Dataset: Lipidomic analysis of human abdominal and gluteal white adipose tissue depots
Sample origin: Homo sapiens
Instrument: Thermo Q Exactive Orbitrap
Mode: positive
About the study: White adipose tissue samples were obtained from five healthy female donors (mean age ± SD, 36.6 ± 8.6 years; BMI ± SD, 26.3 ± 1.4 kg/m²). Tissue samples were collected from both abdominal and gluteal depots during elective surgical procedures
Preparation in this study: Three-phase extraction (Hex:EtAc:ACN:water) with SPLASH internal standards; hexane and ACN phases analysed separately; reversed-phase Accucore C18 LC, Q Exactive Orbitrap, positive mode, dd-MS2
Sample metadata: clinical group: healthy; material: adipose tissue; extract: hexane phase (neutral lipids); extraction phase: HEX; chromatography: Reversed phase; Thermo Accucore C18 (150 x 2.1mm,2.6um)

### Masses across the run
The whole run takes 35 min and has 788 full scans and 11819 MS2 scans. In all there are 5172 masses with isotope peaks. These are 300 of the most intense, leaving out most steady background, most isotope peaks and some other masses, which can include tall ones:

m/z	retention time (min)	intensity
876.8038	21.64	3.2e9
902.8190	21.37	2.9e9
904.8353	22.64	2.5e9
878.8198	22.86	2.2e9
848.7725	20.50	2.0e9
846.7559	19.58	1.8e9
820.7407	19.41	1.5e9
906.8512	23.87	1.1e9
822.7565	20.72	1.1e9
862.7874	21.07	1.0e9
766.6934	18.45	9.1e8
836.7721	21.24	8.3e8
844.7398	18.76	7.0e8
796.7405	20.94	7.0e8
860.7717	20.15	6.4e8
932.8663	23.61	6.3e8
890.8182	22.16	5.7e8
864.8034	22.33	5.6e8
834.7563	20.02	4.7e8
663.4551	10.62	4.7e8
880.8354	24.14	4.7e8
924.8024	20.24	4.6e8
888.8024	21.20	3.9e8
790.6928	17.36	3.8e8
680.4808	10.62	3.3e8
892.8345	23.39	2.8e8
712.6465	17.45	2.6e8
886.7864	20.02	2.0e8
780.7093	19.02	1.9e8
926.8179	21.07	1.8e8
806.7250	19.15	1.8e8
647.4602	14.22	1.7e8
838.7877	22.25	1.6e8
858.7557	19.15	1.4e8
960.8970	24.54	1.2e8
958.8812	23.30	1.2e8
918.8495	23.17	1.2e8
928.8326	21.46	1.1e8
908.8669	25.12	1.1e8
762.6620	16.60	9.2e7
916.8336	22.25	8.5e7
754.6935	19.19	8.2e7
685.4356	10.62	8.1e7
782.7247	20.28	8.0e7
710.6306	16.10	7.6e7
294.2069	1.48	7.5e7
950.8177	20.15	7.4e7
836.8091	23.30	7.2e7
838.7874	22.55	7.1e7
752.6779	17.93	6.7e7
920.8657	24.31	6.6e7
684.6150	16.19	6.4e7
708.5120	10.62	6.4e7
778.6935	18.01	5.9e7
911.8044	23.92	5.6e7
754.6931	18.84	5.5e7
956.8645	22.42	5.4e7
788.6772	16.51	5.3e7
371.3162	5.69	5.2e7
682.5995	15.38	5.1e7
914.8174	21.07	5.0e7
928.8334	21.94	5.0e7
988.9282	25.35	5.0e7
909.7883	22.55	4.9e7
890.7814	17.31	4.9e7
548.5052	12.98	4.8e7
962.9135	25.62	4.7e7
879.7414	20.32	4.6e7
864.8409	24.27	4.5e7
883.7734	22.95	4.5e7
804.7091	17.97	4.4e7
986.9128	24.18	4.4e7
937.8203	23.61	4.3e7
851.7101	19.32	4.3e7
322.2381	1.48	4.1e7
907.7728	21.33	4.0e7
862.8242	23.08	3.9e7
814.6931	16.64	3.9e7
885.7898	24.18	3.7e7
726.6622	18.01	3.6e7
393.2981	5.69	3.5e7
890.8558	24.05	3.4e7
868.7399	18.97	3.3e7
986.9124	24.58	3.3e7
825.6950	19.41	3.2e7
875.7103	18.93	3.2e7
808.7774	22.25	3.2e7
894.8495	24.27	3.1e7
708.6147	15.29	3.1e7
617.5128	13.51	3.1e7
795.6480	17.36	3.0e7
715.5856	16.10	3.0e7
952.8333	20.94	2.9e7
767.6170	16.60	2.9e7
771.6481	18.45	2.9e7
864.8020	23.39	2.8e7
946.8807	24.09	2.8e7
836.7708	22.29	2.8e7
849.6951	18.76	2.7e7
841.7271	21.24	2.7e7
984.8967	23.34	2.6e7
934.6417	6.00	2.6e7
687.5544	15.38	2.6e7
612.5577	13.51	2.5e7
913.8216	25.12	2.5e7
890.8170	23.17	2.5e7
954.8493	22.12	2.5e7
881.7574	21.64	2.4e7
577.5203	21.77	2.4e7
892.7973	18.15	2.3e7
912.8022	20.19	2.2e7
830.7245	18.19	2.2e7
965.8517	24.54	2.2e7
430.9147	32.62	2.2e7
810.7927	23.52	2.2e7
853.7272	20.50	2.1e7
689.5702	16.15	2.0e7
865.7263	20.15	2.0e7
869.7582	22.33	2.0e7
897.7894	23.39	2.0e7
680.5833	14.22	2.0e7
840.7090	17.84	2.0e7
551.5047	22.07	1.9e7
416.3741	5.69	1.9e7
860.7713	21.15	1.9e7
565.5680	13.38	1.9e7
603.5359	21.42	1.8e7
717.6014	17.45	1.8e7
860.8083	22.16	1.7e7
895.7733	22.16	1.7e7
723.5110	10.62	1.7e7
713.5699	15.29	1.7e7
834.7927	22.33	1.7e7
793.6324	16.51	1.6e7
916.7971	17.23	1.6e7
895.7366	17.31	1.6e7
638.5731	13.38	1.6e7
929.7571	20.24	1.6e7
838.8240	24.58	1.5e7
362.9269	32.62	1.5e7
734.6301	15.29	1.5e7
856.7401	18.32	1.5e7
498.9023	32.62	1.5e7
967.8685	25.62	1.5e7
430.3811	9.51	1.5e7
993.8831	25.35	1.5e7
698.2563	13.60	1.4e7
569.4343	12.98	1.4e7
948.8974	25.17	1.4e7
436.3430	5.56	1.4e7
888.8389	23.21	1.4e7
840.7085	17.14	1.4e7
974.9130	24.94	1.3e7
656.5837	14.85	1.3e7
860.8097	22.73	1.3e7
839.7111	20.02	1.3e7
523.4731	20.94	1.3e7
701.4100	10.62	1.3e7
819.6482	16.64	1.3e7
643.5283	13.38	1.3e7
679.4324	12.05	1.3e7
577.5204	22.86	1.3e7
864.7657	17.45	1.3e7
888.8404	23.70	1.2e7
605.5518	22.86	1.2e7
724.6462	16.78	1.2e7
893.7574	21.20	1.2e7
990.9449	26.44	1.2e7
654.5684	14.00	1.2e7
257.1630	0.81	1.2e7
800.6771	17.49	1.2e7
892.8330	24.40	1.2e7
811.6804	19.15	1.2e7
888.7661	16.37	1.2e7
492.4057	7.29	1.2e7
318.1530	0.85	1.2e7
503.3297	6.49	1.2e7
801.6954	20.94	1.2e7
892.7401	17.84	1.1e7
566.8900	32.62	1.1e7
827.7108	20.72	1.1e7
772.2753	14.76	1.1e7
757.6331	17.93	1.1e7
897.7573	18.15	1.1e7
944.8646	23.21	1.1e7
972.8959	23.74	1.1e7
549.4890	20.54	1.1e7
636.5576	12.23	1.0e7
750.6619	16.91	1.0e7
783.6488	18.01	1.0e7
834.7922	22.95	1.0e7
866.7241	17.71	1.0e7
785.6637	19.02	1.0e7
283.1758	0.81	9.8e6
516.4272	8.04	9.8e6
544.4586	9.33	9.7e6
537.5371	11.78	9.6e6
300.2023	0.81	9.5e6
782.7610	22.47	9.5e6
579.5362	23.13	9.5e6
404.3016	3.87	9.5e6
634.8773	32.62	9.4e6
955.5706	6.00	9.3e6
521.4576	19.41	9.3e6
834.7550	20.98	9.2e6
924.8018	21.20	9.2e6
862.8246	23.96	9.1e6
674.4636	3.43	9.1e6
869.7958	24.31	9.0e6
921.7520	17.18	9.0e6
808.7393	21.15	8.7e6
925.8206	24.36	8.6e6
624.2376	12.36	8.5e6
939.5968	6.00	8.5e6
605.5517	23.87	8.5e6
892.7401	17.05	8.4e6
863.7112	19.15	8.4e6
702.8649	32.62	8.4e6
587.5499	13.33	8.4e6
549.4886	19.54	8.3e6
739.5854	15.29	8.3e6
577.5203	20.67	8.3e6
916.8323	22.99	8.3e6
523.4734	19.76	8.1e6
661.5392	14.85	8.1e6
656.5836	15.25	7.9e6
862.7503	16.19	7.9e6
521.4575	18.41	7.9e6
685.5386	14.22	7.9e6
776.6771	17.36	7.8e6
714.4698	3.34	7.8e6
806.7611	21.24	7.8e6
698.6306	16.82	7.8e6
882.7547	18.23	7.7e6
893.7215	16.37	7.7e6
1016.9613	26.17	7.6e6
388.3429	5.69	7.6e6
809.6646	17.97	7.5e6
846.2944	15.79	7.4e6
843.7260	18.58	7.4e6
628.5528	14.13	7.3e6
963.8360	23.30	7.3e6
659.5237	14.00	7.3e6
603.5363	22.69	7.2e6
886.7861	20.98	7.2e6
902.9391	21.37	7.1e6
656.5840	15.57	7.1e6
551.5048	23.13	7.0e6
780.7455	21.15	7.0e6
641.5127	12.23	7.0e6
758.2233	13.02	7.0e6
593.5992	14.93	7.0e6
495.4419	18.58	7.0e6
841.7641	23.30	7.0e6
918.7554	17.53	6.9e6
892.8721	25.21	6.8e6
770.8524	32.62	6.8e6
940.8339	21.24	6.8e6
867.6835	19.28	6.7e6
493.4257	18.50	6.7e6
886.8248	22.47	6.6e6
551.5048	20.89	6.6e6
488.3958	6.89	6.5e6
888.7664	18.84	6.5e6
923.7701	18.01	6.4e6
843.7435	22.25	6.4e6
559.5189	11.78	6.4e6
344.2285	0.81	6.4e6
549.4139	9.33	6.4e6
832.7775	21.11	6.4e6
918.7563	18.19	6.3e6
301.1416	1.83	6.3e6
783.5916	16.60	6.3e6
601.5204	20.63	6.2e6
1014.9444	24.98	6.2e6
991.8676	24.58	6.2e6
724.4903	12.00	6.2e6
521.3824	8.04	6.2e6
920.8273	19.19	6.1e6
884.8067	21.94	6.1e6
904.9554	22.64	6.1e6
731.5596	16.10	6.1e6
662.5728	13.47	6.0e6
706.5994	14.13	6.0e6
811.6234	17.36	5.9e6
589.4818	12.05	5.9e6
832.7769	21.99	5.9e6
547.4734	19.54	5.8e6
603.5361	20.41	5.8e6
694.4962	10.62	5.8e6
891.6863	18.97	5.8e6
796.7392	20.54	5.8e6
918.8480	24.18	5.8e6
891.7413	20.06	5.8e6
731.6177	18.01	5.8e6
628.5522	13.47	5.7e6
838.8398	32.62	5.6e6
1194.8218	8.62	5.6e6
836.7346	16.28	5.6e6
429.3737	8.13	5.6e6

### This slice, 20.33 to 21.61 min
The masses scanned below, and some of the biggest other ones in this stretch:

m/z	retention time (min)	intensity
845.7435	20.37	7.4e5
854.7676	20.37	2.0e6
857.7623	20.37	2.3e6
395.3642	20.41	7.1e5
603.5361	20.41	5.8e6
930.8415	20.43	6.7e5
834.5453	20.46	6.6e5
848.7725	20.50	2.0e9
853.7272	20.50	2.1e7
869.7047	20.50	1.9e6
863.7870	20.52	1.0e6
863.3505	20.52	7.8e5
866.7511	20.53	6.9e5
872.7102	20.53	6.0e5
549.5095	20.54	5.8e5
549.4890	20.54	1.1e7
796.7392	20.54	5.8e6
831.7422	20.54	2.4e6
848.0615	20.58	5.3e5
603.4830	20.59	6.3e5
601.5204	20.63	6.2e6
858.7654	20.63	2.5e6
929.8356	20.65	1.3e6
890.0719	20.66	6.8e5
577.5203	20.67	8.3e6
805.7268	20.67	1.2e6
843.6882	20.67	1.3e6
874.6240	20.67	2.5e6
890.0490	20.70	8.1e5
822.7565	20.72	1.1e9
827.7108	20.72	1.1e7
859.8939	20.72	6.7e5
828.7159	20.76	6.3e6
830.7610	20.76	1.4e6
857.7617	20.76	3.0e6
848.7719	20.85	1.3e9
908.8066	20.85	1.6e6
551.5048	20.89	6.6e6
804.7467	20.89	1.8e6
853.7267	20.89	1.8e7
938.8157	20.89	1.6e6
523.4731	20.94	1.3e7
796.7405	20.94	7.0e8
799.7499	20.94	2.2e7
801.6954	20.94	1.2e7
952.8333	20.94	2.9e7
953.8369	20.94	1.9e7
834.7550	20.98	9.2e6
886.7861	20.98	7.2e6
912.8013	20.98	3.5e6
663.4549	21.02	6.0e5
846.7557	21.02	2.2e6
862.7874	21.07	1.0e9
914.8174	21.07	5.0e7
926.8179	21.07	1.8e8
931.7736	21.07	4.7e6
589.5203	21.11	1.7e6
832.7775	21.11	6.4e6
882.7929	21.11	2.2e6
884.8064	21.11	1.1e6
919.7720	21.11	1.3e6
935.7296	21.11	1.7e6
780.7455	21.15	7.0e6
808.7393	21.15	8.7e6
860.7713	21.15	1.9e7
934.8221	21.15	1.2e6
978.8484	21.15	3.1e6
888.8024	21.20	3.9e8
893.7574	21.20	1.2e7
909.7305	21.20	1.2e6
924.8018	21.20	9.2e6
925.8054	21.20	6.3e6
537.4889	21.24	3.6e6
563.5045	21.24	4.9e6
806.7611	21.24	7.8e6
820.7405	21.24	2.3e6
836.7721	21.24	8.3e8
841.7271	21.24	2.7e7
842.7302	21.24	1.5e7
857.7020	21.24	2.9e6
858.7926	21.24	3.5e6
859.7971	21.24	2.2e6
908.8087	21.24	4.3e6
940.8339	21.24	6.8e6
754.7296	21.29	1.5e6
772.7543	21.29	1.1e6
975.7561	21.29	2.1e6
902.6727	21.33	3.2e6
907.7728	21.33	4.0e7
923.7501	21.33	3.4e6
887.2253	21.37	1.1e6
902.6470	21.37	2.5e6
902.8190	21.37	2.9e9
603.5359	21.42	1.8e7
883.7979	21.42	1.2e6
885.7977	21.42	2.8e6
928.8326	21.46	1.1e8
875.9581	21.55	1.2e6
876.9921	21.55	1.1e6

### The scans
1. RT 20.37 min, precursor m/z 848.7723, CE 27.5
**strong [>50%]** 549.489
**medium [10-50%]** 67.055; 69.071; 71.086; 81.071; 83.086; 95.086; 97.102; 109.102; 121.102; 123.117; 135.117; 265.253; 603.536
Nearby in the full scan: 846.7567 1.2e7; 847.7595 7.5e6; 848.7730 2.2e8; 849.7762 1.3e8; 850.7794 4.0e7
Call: Lipid: TG 50:2 (C53H98O6, [M+NH4]+).
Peak assignments:
- 67.055 = C5H7+
- 69.071 = C5H9+
- 71.086 = C5H11+
- 81.071 = C6H9+
- 83.086 = C6H11+
- 95.086 = C7H11+
- 97.102 = C7H13+
- 109.102 = C8H13+
- 549.489 = C35H65O4+
- 603.536 = C39H71O4+

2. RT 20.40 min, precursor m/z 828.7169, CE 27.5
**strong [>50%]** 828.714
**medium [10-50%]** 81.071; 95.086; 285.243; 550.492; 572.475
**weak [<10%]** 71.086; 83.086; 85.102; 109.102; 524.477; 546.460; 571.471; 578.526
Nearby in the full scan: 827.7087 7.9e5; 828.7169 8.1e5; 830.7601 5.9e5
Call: Ion formula probably C51H96NaO6+.

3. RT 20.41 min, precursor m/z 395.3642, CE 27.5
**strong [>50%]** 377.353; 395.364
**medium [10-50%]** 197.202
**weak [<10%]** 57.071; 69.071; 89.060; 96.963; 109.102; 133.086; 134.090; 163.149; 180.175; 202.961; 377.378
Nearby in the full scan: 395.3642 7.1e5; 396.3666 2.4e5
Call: Ion formula probably C24H47N2O2+. Confidence 0.78.
Peak assignments:
- 180.175 = C12H22N+
- 197.202 = C12H25N2+
- 377.353 = C24H45N2O+ (loss of H2O)
- 395.364 = C24H47N2O2+ (precursor)

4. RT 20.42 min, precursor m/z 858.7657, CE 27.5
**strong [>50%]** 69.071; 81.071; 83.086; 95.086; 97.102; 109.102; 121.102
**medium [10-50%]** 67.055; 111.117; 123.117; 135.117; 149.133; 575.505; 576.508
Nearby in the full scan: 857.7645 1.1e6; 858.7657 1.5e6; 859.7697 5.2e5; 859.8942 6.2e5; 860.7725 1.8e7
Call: Ion formula probably C55H101O6+.

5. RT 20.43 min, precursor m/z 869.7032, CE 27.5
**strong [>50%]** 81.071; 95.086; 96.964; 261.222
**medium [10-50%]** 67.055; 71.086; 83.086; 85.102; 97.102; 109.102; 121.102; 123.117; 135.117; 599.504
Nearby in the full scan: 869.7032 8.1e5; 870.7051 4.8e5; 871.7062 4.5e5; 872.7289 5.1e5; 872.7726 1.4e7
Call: Elutes with scan 1, and the two masses fit one molecule, C53H98O6, as [M+NH4]+ there and [M+K]+ here. That would make the ion C53H98KO6+.
Peak assignments:
- 67.055 = C5H7+
- 71.086 = C5H11+
- 81.071 = C6H9+
- 83.086 = C6H11+
- 85.102 = C6H13+
- 95.086 = C7H11+
- 97.102 = C7H13+
- 109.102 = C8H13+
- 261.222 = C18H29O+
- 599.504 = C39H67O4+

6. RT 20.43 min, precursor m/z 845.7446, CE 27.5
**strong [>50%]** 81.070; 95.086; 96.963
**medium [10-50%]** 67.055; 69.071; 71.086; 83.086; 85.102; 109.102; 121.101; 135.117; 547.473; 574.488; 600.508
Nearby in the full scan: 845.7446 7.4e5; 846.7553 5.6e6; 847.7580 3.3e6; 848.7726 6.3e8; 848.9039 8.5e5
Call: Fragments with one fitting formula: 109.102 C8H13+, 95.086 C7H11+, 85.102 C6H13+, 83.086 C6H11+, 81.070 C6H9+, 71.086 C5H11+, 69.071 C5H9+, 67.055 C5H7+. No confident formula. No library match.

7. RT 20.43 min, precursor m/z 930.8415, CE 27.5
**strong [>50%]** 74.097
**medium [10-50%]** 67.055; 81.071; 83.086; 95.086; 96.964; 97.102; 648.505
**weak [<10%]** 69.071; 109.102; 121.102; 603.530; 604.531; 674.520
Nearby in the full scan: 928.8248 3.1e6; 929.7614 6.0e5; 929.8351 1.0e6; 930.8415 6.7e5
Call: Fragments with one fitting formula: 109.102 C8H13+, 97.102 C7H13+, 95.086 C7H11+, 83.086 C6H11+, 81.071 C6H9+, 74.097 C4H12N+, 69.071 C5H9+, 67.055 C5H7+. No confident formula. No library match.

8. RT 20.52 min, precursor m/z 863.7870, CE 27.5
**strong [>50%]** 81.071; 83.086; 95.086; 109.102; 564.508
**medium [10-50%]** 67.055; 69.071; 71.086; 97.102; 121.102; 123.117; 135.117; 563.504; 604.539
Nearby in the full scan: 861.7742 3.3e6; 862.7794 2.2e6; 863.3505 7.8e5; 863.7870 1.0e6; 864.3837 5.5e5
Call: Ion formula probably C54H104NO6+.

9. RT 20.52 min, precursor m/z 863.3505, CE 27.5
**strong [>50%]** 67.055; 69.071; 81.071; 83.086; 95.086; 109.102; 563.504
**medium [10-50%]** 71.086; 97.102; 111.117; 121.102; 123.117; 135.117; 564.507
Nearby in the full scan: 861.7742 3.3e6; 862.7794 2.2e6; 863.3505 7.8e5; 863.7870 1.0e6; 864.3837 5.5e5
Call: Fragments with one fitting formula: 111.117 C8H15+, 109.102 C8H13+, 97.102 C7H13+, 95.086 C7H11+, 83.086 C6H11+, 81.071 C6H9+, 71.086 C5H11+, 69.071 C5H9+, 67.055 C5H7+. No confident formula. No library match. The spectrum may be mixed.

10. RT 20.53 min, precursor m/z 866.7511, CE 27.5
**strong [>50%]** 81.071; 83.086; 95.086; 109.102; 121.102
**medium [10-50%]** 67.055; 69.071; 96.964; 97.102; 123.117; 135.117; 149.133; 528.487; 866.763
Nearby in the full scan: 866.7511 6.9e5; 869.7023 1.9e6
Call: Fragments with one fitting formula: 109.102 C8H13+, 97.102 C7H13+, 95.086 C7H11+, 83.086 C6H11+, 81.071 C6H9+, 69.071 C5H9+, 67.055 C5H7+. No confident formula. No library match.

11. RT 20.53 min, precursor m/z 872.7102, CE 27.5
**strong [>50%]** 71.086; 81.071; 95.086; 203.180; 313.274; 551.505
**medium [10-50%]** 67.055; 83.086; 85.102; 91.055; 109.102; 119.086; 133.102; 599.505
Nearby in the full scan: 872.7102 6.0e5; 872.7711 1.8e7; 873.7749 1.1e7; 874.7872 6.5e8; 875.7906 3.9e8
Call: Ion formula probably C52H99KNO6+. This ion alone may not settle the call. Confidence 0.57. The spectrum may be mixed.
Peak assignments:
- 67.055 = C5H7+
- 71.086 = C5H11+
- 81.071 = C6H9+
- 83.086 = C6H11+
- 85.102 = C6H13+
- 91.055 = C7H7+
- 95.086 = C7H11+
- 109.102 = C8H13+
- 119.086 = C9H11+
- 133.102 = C10H13+
- 203.180 = C15H23+
- 313.274 = C19H37O3+
- 551.505 = C35H67O4+

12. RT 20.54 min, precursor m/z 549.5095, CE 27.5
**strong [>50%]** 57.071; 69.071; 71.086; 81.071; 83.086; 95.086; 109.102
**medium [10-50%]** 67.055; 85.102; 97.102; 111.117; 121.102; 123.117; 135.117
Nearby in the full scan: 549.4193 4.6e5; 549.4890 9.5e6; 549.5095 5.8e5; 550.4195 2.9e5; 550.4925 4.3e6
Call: Fragments with one fitting formula: 111.117 C8H15+, 109.102 C8H13+, 97.102 C7H13+, 95.086 C7H11+, 85.102 C6H13+, 83.086 C6H11+, 81.071 C6H9+, 71.086 C5H11+, 69.071 C5H9+, 67.055 C5H7+, 57.071 C4H9+. No confident formula. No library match. The spectrum may be mixed.

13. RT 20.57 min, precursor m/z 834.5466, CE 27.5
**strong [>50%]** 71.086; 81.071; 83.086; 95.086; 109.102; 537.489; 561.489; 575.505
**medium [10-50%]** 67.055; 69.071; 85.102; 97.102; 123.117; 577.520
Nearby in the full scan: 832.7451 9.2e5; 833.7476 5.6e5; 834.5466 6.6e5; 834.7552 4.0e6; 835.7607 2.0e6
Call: Fragments with one fitting formula: 109.102 C8H13+, 97.102 C7H13+, 95.086 C7H11+, 85.102 C6H13+, 83.086 C6H11+, 81.071 C6H9+, 71.086 C5H11+, 69.071 C5H9+, 67.055 C5H7+. No confident formula. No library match. The spectrum may be mixed.

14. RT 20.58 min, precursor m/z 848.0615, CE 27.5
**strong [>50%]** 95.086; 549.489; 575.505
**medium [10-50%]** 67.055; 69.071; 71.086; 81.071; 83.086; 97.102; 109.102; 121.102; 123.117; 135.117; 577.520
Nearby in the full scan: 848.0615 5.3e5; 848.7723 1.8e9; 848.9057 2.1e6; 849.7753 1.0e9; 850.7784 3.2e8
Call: Fragments with one fitting formula: 109.102 C8H13+, 97.102 C7H13+, 95.086 C7H11+, 83.086 C6H11+, 81.071 C6H9+, 71.086 C5H11+, 69.071 C5H9+, 67.055 C5H7+. No confident formula. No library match. The spectrum may be mixed.

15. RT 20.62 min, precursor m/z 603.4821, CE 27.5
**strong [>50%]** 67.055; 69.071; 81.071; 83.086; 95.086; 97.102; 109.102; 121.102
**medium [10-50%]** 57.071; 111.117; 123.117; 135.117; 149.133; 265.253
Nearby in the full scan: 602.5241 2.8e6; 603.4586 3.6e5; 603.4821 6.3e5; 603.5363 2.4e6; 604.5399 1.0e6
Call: Fragments with one fitting formula: 111.117 C8H15+, 109.102 C8H13+, 97.102 C7H13+, 95.086 C7H11+, 83.086 C6H11+, 81.071 C6H9+, 69.071 C5H9+, 67.055 C5H7+, 57.071 C4H9+. Tentative formulas, best first: C34H67O8+ 0.37. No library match. The spectrum may be mixed.

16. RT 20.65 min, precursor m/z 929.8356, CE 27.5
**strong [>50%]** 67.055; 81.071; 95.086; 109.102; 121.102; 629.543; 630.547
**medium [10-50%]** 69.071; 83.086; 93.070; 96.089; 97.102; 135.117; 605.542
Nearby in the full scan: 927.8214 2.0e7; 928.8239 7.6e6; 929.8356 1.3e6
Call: Ion formula probably C59H110NO6+. What was isolated is the M+1 isotope of that ion. Confidence 0.88.

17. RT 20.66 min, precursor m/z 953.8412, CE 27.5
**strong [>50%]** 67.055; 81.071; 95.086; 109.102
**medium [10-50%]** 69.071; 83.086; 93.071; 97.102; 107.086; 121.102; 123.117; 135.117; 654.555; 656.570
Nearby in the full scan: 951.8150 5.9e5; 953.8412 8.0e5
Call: Ion formula probably C61H110NO6+.

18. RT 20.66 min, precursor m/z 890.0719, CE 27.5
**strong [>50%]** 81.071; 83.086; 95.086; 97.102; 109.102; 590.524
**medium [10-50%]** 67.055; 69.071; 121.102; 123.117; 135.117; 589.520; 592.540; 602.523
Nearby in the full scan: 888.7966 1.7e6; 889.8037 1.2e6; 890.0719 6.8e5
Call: Fragments with one fitting formula: 109.102 C8H13+, 97.102 C7H13+, 95.086 C7H11+, 83.086 C6H11+, 81.071 C6H9+, 69.071 C5H9+, 67.055 C5H7+. No confident formula. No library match. The spectrum may be mixed.

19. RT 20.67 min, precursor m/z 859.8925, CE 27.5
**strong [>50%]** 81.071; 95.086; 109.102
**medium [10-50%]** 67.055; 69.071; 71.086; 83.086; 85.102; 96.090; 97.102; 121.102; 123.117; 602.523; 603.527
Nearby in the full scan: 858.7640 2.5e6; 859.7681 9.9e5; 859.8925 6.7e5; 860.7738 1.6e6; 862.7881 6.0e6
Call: Fragments with one fitting formula: 109.102 C8H13+, 97.102 C7H13+, 95.086 C7H11+, 85.102 C6H13+, 83.086 C6H11+, 81.071 C6H9+, 71.086 C5H11+, 69.071 C5H9+, 67.055 C5H7+. No confident formula. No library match. The spectrum may be mixed.

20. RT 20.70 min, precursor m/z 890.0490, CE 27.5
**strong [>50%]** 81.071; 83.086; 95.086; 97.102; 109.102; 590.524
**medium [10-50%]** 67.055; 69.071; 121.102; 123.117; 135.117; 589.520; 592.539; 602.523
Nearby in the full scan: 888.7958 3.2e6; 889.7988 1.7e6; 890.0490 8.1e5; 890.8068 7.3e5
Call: Fragments with one fitting formula: 109.102 C8H13+, 97.102 C7H13+, 95.086 C7H11+, 83.086 C6H11+, 81.071 C6H9+, 69.071 C5H9+, 67.055 C5H7+. No confident formula. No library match. The spectrum may be mixed.

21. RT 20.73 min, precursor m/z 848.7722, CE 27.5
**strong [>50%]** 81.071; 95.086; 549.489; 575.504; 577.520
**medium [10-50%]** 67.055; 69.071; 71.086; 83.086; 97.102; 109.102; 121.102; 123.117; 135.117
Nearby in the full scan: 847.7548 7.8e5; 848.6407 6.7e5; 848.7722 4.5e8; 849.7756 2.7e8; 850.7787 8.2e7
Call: triacylglycerol; TG 50:2; C53H98O6; [M+NH4]+.
Peak assignments:
- 67.055 = C5H7+
- 69.071 = C5H9+
- 71.086 = C5H11+
- 81.071 = C6H9+
- 83.086 = C6H11+
- 95.086 = C7H11+
- 97.102 = C7H13+
- 109.102 = C8H13+
- 549.489 = C35H65O4+
- 575.504 = C37H67O4+
- 577.520 = C37H69O4+

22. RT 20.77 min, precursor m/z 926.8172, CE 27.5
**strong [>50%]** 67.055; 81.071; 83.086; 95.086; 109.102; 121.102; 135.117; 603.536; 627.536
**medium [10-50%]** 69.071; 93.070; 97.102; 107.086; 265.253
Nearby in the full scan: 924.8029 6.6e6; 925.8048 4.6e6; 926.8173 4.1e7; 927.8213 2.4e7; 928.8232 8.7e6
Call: Level 3: TG 56:5 | C59H104O6 | [M+NH4]+. Sum composition; the individual chains are not resolved.
Peak assignments:
- 67.055 = C5H7+
- 69.071 = C5H9+
- 81.071 = C6H9+
- 83.086 = C6H11+
- 93.070 = C7H9+
- 95.086 = C7H11+
- 97.102 = C7H13+
- 107.086 = C8H11+
- 109.102 = C8H13+
- 265.253 = C18H33O+
- 603.536 = C39H71O4+
- 627.536 = C41H71O4+

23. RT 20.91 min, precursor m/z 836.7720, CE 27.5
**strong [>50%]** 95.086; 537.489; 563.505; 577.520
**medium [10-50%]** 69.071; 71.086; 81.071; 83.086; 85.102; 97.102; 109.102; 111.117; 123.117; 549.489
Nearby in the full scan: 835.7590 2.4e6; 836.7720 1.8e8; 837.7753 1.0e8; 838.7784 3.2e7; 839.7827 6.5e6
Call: Lipid: TG 49:1 (C52H98O6, [M+NH4]+).
Peak assignments:
- 69.071 = C5H9+
- 71.086 = C5H11+
- 81.071 = C6H9+
- 83.086 = C6H11+
- 85.102 = C6H13+
- 95.086 = C7H11+
- 97.102 = C7H13+
- 109.102 = C8H13+
- 111.117 = C8H15+
- 537.489 = C34H65O4+
- 549.489 = C35H65O4+
- 563.505 = C36H67O4+
- 577.520 = C37H69O4+

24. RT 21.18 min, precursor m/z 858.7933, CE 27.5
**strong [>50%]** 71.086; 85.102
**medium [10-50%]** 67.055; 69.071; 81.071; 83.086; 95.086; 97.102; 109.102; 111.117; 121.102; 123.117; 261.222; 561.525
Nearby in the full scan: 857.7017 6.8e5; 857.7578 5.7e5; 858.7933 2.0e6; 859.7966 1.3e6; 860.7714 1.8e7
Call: Ion formula probably C55H104NO5+. Confidence 0.69.
Peak assignments:
- 67.055 = C5H7+
- 69.071 = C5H9+
- 71.086 = C5H11+
- 81.071 = C6H9+
- 83.086 = C6H11+
- 85.102 = C6H13+
- 95.086 = C7H11+
- 97.102 = C7H13+
- 109.102 = C8H13+
- 111.117 = C8H15+
- 261.222 = C18H29O+
- 561.525 = C37H69O3+

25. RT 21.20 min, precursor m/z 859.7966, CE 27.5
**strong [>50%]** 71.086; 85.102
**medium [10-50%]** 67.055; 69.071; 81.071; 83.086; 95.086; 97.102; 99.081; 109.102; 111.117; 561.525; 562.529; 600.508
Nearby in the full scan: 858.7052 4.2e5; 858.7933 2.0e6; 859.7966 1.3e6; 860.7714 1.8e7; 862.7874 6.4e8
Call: Fragments with one fitting formula: 111.117 C8H15+, 109.102 C8H13+, 99.081 C6H11O+, 97.102 C7H13+, 95.086 C7H11+, 85.102 C6H13+, 83.086 C6H11+, 81.071 C6H9+, 71.086 C5H11+, 69.071 C5H9+, 67.055 C5H7+. No confident formula. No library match.

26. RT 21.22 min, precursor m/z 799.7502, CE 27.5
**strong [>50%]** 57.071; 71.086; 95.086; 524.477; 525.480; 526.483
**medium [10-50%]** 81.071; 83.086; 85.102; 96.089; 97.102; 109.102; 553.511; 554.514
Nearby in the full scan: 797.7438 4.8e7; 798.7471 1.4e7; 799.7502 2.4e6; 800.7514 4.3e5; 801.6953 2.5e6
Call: Fragments with one fitting formula: 109.102 C8H13+, 97.102 C7H13+, 95.086 C7H11+, 85.102 C6H13+, 83.086 C6H11+, 81.071 C6H9+, 71.086 C5H11+, 57.071 C4H9+. No confident formula. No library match.

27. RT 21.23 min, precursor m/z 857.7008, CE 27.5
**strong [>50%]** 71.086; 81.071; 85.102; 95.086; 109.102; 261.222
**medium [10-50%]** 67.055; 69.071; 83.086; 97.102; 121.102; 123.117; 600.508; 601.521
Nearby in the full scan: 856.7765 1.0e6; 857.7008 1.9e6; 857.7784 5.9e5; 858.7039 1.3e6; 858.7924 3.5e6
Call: This mass peaks at the same time as that of scan 23, and together they fit one molecule, C52H98O6, as [M+NH4]+ there and [M+K]+ here. So this ion is probably C52H98KO6+.
Peak assignments:
- 67.055 = C5H7+
- 69.071 = C5H9+
- 71.086 = C5H11+
- 81.071 = C6H9+
- 83.086 = C6H11+
- 85.102 = C6H13+
- 95.086 = C7H11+
- 97.102 = C7H13+
- 109.102 = C8H13+
- 261.222 = C18H29O+
- 601.521 = C39H69O4+

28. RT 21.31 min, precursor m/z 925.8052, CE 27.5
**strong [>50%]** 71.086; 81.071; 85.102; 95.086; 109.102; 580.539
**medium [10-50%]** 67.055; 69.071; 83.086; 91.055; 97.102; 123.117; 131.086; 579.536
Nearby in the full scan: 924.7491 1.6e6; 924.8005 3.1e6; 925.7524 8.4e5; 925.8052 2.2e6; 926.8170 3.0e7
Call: Ion formula probably C59H106NO6+.

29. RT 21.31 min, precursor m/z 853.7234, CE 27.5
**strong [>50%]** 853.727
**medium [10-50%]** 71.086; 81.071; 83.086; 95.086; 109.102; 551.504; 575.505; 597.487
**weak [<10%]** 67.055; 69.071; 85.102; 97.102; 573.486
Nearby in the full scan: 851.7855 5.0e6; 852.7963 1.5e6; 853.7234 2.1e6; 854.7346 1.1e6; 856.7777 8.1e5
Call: This mass peaks at the same time as that of scan 21, and the two masses fit one molecule, C53H98O6, as [M+NH4]+ there and [M+Na]+ here. That would make the ion C53H98NaO6+.
Peak assignments:
- 67.055 = C5H7+
- 69.071 = C5H9+
- 71.086 = C5H11+
- 81.071 = C6H9+
- 83.086 = C6H11+
- 85.102 = C6H13+
- 95.086 = C7H11+
- 97.102 = C7H13+
- 109.102 = C8H13+
- 573.486 = C35H66NaO4+
- 597.487 = C37H66NaO4+
- 853.727 = C53H98NaO6+ (precursor)

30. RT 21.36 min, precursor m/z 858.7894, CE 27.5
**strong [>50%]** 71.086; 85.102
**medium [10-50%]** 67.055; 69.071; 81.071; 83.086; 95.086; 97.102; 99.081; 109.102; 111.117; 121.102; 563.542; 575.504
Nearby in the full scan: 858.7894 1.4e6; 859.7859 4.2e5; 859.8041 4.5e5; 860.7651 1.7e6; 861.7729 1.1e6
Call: Ion formula probably C55H104NO5+. Confidence 0.69.
Peak assignments:
- 67.055 = C5H7+
- 69.071 = C5H9+
- 71.086 = C5H11+
- 81.071 = C6H9+
- 83.086 = C6H11+
- 85.102 = C6H13+
- 95.086 = C7H11+
- 97.102 = C7H13+
- 99.081 = C6H11O+
- 109.102 = C8H13+
- 111.117 = C8H15+
- 563.542 = C37H71O3+
- 575.504 = C37H67O4+

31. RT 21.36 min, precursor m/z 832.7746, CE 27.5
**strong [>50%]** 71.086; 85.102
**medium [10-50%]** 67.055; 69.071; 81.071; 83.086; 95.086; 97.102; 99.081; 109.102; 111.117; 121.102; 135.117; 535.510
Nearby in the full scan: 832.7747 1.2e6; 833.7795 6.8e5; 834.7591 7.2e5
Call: Ion C53H102NO5+, likely [M+NH4]+ of C53H98O5; structure open. Confidence 0.90. Class: Glycerolipids.
Peak assignments:
- 67.055 = C5H7+
- 69.071 = C5H9+
- 71.086 = C5H11+
- 81.071 = C6H9+
- 83.086 = C6H11+
- 85.102 = C6H13+
- 95.086 = C7H11+
- 97.102 = C7H13+
- 99.081 = C6H11O+
- 109.102 = C8H13+
- 111.117 = C8H15+
- 535.510 = C35H67O3+

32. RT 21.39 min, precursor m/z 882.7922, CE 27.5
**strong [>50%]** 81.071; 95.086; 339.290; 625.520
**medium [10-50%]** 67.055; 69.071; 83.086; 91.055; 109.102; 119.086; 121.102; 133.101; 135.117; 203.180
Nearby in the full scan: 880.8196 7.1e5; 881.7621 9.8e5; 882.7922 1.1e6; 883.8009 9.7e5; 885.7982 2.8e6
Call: Ion formula probably C57H104NO5+.
Peak assignments:
- 67.055 = C5H7+
- 69.071 = C5H9+
- 81.071 = C6H9+
- 83.086 = C6H11+
- 91.055 = C7H7+
- 95.086 = C7H11+
- 109.102 = C8H13+
- 119.086 = C9H11+
- 133.101 = C10H13+
- 203.180 = C15H23+
- 339.290 = C21H39O3+
- 625.520 = C41H69O4+

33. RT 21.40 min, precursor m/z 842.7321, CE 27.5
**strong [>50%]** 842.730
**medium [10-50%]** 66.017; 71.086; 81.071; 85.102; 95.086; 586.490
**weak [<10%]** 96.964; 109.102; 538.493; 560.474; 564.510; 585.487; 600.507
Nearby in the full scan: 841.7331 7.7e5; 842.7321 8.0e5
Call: Composition C52H98NaO6+; not identified further. What was isolated is the M+1 isotope of that ion. Confidence 0.92.

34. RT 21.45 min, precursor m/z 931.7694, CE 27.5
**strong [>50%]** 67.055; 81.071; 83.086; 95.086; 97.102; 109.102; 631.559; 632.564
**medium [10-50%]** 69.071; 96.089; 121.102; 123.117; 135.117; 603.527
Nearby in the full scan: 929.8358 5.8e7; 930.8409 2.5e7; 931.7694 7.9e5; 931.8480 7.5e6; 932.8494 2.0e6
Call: This mass peaks at the same time as that of scan 22, and the two masses fit one molecule, C59H104O6, as [M+NH4]+ there and [M+Na]+ here. That would make the ion C59H104NaO6+.
Peak assignments:
- 67.055 = C5H7+
- 69.071 = C5H9+
- 81.071 = C6H9+
- 83.086 = C6H11+
- 95.086 = C7H11+
- 97.102 = C7H13+
- 109.102 = C8H13+

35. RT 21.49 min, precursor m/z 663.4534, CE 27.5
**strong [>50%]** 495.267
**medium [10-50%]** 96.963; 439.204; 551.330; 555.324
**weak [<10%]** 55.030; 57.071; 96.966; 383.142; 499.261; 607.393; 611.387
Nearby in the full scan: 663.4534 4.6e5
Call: Likely Tris(2,4-di-tert-butylphenyl)phosphate, CC(C)(C)c1ccc(OP(=O)(Oc2ccc(C(C)(C)C)cc2C(C)(C)C)Oc2ccc(C(C)(C)C)cc2C(C)(C)C)c(C(C)(C)C)c1 (C42H63O4P, [M+H]+). Confidence 0.76.
Peak assignments:
- 383.142 = C22H24O4P+
- 439.204 = C26H32O4P+
- 495.267 = C30H40O4P+
- 551.330 = C34H48O4P+
- 607.393 = C38H56O4P+ (loss of C4H8)
Chance of each structure for C42H63O4P [M+H]+:
- Tris(2,4-di-tert-butylphenyl)phosphate, CC(C)(C)c1ccc(OP(=O)(Oc2ccc(C(C)(C)C)cc2C(C)(C)C)Oc2ccc(C(C)(C)C)cc2C(C)(C)C)c(C(C)(C)C)c1: 0.76
- tris(3,5-ditert-butylphenyl) phosphate, CC(C)(C)c1cc(OP(=O)(Oc2cc(C(C)(C)C)cc(C(C)(C)C)c2)Oc2cc(C(C)(C)C)cc(C(C)(C)C)c2)cc(C(C)(C)C)c1: 0.04
- not listed: 0.20

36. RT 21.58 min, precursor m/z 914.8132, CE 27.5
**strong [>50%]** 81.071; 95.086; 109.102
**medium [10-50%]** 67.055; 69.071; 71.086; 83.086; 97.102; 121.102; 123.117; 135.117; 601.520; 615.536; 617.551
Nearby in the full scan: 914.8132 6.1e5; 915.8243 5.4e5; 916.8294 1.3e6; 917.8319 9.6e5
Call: Fragments with one fitting formula: 109.102 C8H13+, 97.102 C7H13+, 95.086 C7H11+, 83.086 C6H11+, 81.071 C6H9+, 71.086 C5H11+, 69.071 C5H9+, 67.055 C5H7+. No confident formula. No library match.

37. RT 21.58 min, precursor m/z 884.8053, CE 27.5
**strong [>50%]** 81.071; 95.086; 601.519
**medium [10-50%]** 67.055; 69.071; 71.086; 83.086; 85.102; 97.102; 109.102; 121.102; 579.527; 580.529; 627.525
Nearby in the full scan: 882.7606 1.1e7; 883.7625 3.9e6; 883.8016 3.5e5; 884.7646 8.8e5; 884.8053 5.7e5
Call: Fragments with one fitting formula: 109.102 C8H13+, 97.102 C7H13+, 95.086 C7H11+, 85.102 C6H13+, 83.086 C6H11+, 81.071 C6H9+, 71.086 C5H11+, 69.071 C5H9+, 67.055 C5H7+. No confident formula. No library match. The spectrum may be mixed.

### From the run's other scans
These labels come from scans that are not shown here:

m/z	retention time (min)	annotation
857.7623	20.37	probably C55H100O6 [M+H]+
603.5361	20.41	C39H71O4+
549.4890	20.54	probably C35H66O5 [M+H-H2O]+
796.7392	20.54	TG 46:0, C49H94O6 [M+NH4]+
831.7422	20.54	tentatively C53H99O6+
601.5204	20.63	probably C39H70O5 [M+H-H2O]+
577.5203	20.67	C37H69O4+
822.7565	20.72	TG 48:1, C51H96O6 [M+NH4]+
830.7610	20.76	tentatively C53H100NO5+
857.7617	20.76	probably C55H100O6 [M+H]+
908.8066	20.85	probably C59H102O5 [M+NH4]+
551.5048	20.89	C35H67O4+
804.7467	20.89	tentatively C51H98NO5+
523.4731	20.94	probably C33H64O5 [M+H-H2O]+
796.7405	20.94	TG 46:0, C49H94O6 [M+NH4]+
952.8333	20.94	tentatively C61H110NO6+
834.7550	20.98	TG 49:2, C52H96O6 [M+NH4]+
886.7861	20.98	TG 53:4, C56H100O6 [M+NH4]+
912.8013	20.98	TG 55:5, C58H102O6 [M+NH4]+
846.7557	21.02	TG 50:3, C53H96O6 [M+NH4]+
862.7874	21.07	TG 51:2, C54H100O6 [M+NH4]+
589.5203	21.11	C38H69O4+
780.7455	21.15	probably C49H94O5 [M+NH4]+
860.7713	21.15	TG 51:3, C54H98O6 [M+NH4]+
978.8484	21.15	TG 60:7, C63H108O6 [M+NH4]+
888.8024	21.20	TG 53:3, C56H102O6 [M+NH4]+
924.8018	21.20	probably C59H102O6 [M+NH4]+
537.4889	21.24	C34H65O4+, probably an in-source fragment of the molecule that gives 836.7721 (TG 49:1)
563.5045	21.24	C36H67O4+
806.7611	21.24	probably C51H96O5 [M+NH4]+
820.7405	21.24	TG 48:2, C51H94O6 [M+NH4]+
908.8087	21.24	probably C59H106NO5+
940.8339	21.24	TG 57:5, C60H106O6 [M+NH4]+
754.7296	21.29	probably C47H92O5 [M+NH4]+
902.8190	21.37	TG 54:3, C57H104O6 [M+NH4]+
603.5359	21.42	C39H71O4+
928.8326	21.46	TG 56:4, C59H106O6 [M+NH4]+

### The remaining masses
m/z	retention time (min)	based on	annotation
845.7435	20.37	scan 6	unknown
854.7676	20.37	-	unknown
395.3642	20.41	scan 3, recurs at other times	tentatively C24H47N2O2+ (perhaps background, or a peak's tail)
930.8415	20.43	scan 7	unknown
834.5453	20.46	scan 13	unknown
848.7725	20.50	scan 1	TG 50:2, C53H98O6 [M+NH4]+
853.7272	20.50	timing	probably [M+Na]+ of the molecule that gives 848.7725 (TG 50:2)
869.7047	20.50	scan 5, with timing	probably [M+K]+ of the molecule that gives 848.7725 (TG 50:2)
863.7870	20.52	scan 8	perhaps an isotope peak of C54H104NO6+
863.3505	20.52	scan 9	unknown
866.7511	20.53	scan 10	unknown
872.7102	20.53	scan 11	tentatively C52H99KNO6+ (the spectrum may be mixed)
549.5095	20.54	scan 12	unknown
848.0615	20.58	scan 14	unknown
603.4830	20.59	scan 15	unknown
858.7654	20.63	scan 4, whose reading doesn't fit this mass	unknown
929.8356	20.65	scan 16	perhaps an isotope peak of C59H110NO6+
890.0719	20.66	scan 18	unknown
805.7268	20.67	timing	probably [M+H]+ of the molecule that gives 822.7565 (TG 48:1)
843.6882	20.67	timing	probably [M+K]+ of the molecule that gives 822.7565 (TG 48:1)
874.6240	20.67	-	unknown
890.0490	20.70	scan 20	unknown
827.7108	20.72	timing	probably [M+Na]+ of the molecule that gives 822.7565 (TG 48:1)
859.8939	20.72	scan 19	unknown
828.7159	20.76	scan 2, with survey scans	probably an isotope peak of 827.7108
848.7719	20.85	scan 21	TG 50:2, C53H98O6 [M+NH4]+
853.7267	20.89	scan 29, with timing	probably [M+Na]+ of the molecule that gives 848.7719 (TG 50:2)
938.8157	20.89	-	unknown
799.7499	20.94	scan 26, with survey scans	probably an isotope peak of 796.7405
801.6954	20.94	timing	probably [M+Na]+ of the molecule that gives 796.7405 (TG 46:0)
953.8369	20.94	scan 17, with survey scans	probably an isotope peak of 952.8333
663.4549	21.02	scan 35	likely Tris(2,4-di-tert-butylphenyl)phosphate, C42H63O4P [M+H]+, usually a lab contaminant
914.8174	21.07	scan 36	unknown
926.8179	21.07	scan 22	TG 56:5, C59H104O6 [M+NH4]+
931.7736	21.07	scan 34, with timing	probably [M+Na]+ of the molecule that gives 926.8179 (TG 56:5)
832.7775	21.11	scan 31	probably C53H98O5 [M+NH4]+
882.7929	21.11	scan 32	tentatively C57H104NO5+
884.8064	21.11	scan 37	unknown
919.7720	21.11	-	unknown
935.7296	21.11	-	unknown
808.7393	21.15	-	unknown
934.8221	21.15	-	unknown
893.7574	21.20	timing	probably [M+Na]+ of the molecule that gives 888.8024 (TG 53:3)
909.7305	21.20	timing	probably [M+K]+ of the molecule that gives 888.8024 (TG 53:3)
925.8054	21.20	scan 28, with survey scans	probably an isotope peak of 924.8018
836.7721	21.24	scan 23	TG 49:1, C52H98O6 [M+NH4]+
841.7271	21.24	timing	probably [M+Na]+ of the molecule that gives 836.7721 (TG 49:1)
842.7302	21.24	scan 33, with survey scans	probably an isotope peak of 841.7271
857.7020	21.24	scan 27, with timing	probably [M+K]+ of the molecule that gives 836.7721 (TG 49:1)
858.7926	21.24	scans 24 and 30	tentatively C55H104NO5+
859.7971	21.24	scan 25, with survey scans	probably an isotope peak of 858.7926
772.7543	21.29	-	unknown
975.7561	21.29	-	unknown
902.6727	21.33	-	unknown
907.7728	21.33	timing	probably [M+Na]+ of the molecule that gives 902.8190 (TG 54:3)
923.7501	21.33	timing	probably [M+K]+ of the molecule that gives 902.8190 (TG 54:3)
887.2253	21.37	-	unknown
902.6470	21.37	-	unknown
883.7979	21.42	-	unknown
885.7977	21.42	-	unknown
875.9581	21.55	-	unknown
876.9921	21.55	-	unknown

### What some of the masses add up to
- At 20.50 min, 3 masses probably come from one molecule, TG 50:2 (C53H98O6): 848.7725 [M+NH4]+, 853.7272 [M+Na]+ and 869.7047 [M+K]+.
- At 20.72 min, 4 masses probably come from one molecule, TG 48:1 (C51H96O6): 822.7565 [M+NH4]+, 805.7268 [M+H]+, 827.7108 [M+Na]+ and 843.6882 [M+K]+.
- At 20.85 min, 2 masses probably come from one molecule, TG 50:2 (C53H98O6): 848.7719 [M+NH4]+ and 853.7267 [M+Na]+.
- At 20.94 min, 2 masses probably come from one molecule, TG 46:0 (C49H94O6): 796.7405 [M+NH4]+ and 801.6954 [M+Na]+.
- At 21.07 min, 2 masses probably come from one molecule, TG 56:5 (C59H104O6): 926.8179 [M+NH4]+ and 931.7736 [M+Na]+.
- At 21.20 min, 3 masses probably come from one molecule, TG 53:3 (C56H102O6): 888.8024 [M+NH4]+, 893.7574 [M+Na]+ and 909.7305 [M+K]+.
- At 21.24 min, 4 masses probably come from one molecule, TG 49:1 (C52H98O6): 836.7721 [M+NH4]+, 841.7271 [M+Na]+, 857.7020 [M+K]+ and 537.4889 fragment.
- At 21.37 min, 3 masses probably come from one molecule, TG 54:3 (C57H104O6): 902.8190 [M+NH4]+, 907.7728 [M+Na]+ and 923.7501 [M+K]+.